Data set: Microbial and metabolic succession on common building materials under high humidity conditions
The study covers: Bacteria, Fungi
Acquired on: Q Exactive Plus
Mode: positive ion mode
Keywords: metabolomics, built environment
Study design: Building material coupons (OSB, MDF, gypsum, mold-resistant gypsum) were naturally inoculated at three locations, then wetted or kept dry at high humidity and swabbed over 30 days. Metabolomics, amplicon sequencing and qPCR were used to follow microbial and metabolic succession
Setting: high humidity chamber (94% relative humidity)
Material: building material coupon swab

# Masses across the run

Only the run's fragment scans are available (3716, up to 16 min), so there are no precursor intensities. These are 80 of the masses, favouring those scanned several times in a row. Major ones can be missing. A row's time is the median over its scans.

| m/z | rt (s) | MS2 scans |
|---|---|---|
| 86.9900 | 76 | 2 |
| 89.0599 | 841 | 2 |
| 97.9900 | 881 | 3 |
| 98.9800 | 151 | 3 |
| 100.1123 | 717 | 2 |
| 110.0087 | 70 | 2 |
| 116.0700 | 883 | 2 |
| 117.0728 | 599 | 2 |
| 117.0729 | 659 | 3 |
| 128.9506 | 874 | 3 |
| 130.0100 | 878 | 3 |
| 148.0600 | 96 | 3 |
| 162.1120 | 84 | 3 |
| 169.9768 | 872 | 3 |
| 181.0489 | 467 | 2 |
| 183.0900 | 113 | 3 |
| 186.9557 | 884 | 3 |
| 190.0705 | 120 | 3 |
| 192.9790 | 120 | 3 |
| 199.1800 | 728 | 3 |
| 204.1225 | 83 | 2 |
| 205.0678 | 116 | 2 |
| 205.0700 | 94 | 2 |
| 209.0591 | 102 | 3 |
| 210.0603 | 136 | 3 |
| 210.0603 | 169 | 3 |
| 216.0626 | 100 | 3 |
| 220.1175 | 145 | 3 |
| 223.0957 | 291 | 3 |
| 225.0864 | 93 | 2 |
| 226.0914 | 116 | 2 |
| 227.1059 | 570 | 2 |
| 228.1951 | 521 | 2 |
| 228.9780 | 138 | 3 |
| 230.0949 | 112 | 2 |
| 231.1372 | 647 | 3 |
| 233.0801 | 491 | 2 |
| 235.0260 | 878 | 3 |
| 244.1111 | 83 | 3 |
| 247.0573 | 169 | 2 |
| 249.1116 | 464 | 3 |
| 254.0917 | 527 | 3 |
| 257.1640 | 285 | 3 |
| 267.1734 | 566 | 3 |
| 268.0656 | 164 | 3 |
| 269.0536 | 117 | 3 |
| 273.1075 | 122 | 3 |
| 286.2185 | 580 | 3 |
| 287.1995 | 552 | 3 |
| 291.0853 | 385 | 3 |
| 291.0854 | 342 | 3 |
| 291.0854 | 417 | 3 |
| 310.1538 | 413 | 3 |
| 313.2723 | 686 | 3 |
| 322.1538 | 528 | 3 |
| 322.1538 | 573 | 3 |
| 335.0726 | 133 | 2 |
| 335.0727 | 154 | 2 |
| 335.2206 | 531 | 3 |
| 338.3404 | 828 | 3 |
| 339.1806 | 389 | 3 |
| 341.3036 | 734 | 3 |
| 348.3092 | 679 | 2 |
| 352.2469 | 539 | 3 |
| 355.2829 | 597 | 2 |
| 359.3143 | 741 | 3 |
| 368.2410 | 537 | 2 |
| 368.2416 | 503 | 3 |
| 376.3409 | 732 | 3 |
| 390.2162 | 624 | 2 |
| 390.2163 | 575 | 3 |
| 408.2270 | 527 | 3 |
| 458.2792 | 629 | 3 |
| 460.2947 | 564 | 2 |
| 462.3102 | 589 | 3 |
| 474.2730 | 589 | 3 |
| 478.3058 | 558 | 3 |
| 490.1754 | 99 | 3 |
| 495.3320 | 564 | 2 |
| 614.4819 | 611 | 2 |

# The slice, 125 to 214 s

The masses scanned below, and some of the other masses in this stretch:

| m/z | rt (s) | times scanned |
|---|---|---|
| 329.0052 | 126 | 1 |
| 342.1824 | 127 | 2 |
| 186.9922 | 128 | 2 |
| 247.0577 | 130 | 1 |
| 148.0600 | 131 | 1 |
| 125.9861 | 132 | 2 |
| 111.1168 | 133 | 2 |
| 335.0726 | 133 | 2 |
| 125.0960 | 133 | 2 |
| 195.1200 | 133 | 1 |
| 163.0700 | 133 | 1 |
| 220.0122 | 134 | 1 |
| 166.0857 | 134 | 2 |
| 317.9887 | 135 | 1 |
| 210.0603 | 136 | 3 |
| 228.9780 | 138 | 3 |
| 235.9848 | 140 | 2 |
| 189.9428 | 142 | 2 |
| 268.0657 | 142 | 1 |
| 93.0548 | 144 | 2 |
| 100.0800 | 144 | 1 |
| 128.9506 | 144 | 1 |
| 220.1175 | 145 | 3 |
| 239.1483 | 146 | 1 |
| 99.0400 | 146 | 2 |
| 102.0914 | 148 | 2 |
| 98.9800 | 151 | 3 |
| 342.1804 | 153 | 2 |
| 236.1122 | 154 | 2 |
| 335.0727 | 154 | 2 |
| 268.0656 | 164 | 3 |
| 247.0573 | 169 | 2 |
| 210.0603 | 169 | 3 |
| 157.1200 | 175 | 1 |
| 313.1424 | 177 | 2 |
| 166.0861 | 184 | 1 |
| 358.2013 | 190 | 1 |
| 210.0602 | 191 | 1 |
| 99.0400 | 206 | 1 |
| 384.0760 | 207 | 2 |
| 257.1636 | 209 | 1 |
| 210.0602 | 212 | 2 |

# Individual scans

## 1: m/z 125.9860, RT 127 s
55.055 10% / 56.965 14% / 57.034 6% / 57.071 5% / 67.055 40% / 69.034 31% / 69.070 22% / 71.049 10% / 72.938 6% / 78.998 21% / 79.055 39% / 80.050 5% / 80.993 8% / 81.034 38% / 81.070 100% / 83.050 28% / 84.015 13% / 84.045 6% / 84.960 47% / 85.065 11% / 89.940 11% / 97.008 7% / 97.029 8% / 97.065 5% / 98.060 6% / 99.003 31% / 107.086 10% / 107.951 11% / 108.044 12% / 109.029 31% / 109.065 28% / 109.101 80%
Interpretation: Not annotated.

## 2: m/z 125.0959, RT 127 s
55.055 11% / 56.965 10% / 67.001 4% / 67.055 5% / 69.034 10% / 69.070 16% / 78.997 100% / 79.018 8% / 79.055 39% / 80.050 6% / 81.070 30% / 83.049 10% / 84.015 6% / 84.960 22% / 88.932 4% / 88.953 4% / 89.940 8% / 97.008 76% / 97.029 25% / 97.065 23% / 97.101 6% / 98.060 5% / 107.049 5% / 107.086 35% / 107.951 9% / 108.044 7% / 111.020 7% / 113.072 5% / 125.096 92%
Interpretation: The ion is C8H13O+. This scan alone may not settle the call.

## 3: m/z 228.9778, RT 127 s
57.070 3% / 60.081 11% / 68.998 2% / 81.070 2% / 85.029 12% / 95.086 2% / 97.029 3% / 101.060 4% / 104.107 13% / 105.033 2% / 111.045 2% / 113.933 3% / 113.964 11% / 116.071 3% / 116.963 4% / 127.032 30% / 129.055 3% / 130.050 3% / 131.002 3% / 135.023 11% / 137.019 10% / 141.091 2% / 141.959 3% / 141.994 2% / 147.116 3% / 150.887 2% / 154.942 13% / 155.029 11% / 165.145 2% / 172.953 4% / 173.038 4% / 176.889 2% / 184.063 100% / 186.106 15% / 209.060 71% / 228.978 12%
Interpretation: No confident match or formula.

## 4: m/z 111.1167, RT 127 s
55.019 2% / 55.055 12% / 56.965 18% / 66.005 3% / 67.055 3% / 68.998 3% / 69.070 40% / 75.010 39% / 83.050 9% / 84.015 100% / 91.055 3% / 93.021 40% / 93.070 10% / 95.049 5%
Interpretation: Tentative composition C8H15+. This scan alone may not settle the call. Much of the strong signal is not assigned to this ion.

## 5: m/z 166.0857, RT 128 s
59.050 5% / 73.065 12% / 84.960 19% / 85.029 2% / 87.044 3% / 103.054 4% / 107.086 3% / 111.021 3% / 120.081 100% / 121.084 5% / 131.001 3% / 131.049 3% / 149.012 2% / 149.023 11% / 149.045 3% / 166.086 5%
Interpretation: Likely Phenylalanine, NC(Cc1ccccc1)C(=O)O (C9H11NO2, [M+H]+). (p = 0.86).
Ranked candidates for C9H11NO2 [M+H]+:
- 0.86 Phenylalanine, NC(Cc1ccccc1)C(=O)O
- 0.14 not listed

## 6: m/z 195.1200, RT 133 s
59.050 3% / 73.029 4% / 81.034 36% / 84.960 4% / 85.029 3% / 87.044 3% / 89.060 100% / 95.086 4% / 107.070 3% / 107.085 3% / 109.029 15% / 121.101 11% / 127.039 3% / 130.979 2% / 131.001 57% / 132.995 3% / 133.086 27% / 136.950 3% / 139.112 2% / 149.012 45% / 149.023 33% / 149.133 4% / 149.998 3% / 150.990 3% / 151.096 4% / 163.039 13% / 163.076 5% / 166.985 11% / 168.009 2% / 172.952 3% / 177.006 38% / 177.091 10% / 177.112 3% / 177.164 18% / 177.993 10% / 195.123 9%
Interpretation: Fragments with one fitting formula: 121.101 C9H13+.

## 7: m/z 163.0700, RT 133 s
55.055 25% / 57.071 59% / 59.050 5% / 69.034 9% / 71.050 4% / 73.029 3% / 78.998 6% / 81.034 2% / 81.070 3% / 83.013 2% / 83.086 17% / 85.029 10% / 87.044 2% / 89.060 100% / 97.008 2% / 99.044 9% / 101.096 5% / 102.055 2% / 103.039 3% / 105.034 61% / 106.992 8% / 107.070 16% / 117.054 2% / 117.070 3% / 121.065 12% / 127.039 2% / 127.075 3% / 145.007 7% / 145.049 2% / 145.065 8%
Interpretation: Fragments with one fitting formula: 107.070 C4H11O3+, 89.060 C4H9O2+, 85.029 C4H5O2+. Commonly read as 89.060 (polyethylene glycol unit), though other structures fit.

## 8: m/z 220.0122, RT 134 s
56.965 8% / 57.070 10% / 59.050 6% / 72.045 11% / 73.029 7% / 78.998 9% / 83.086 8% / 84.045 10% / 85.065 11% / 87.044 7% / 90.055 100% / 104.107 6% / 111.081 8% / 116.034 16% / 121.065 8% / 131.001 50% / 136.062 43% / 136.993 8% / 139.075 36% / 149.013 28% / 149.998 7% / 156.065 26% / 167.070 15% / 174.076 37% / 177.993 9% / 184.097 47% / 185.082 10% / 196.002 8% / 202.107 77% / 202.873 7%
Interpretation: Fragments with one fitting formula: 116.034 C4H6NO3+, 87.044 C4H7O2+, 84.045 C4H6NO+, 73.029 C3H5O2+, 72.045 C3H6NO+.

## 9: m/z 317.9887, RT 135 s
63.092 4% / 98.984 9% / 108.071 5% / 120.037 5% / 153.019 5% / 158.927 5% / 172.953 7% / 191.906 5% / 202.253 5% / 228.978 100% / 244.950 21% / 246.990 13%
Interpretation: Reads as inorganic or metal-containing ion. (p = 0.65)

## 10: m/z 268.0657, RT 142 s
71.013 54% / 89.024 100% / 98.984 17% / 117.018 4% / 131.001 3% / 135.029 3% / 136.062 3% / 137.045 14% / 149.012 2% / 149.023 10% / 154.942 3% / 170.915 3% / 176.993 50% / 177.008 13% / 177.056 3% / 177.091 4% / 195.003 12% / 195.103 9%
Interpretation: Tentative composition C8H14NO9+. (p = 0.51)

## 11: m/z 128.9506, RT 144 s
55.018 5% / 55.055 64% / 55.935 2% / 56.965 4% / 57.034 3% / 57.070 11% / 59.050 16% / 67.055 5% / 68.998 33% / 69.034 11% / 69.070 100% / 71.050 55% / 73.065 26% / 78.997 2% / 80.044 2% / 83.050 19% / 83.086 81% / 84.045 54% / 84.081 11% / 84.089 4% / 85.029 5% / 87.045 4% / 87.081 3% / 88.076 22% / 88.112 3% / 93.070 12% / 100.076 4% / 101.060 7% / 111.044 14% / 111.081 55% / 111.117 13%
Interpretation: No annotation.

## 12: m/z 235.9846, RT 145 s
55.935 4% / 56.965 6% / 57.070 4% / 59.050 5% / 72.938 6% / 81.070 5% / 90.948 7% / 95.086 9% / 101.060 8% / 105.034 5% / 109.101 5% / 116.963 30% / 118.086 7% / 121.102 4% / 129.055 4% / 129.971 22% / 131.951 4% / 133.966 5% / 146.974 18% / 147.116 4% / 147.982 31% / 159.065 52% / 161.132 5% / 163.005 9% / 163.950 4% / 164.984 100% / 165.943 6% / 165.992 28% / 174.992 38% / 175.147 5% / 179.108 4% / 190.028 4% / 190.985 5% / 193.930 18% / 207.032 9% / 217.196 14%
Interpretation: Reads as iron adduct ion (FeC5H10NO6+). (p = 0.64)

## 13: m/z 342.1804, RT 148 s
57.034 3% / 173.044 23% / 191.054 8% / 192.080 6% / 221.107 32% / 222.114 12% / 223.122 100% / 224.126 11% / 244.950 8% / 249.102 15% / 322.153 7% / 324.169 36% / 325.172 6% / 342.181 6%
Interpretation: C19H24N3O3+; most likely C19H23N3O3 as [M+H]+. No structure assigned. (p = 0.95) Likely class: Ergoline and derivatives.

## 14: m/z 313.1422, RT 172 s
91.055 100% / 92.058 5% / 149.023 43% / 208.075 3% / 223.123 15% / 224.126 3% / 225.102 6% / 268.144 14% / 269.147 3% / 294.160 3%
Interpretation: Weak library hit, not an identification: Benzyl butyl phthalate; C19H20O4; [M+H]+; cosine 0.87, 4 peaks. Fragments with one fitting formula: 91.055 C7H7+. Commonly read as 91.055 (benzyl or tropylium), though other structures fit.

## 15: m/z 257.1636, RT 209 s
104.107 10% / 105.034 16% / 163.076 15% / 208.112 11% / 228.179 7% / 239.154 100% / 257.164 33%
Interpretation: Tentatively Chanoclavine-I, CNC1Cc2c[nH]c3cccc(c23)C1C=C(C)CO (C16H20N2O, [M+H]+). (p = 0.51). Likely class: Ergoline and derivatives.
Ranked candidates for C16H20N2O [M+H]+:
- 0.51 Chanoclavine-I, CNC1Cc2c[nH]c3cccc(c23)C1C=C(C)CO
- 0.22 CN1CC(C)(O)CC2c3cccc4[nH]cc(c34)CC21
- 0.12 Fumigaclavine B, CC1CN(C)C2Cc3c[nH]c4cccc(c34)C2C1O
- 0.15 not listed

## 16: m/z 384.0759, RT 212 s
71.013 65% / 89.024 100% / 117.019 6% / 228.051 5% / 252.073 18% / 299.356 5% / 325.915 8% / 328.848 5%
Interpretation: Fragments with one fitting formula: 117.019 C4H5O4+, 89.024 C3H5O3+, 71.013 C3H3O2+.

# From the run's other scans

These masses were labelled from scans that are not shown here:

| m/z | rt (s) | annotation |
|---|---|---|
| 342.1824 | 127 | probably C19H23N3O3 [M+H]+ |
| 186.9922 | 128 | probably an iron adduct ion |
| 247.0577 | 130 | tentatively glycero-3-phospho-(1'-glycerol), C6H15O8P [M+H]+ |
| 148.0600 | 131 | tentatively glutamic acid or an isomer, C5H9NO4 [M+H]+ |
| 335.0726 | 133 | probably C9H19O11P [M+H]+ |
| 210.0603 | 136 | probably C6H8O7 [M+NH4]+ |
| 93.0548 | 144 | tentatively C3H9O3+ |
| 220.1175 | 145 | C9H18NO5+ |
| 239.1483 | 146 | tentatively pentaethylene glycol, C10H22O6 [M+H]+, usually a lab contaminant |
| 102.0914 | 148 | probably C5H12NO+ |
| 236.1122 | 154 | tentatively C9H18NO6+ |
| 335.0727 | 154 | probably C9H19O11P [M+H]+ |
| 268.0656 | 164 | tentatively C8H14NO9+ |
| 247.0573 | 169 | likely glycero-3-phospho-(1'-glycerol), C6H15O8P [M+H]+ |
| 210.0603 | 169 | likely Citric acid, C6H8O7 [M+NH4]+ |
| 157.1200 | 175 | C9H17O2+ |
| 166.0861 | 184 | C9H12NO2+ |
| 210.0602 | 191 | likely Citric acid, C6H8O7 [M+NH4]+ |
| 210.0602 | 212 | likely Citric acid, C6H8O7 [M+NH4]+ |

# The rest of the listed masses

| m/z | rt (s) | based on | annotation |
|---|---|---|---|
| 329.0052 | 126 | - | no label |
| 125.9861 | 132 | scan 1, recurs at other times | no label (perhaps background, or a peak's tail) |
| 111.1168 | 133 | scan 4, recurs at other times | tentatively C8H15+ (the spectrum may be mixed) (perhaps background, or a peak's tail) |
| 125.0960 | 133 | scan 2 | probably C8H13O+ |
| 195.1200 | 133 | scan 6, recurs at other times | no label (perhaps background, or a peak's tail) |
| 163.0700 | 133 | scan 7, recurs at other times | no label (perhaps background, or a peak's tail) |
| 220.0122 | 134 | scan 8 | no label |
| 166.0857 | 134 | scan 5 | likely Phenylalanine, C9H11NO2 [M+H]+ |
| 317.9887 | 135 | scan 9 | probably an inorganic or metal-containing ion |
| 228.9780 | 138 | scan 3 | no label |
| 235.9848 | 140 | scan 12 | probably an iron adduct ion |
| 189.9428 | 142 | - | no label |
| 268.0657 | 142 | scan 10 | tentatively C8H14NO9+ |
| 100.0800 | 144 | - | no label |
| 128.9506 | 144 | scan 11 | no label |
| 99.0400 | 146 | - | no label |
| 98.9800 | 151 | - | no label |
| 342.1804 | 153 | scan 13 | probably C19H23N3O3 [M+H]+ |
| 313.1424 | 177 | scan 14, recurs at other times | no label (perhaps background, or a peak's tail) |
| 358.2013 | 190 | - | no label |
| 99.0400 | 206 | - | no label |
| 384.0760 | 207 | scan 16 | no label |
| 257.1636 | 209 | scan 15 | tentatively Chanoclavine-I, C16H20N2O [M+H]+ |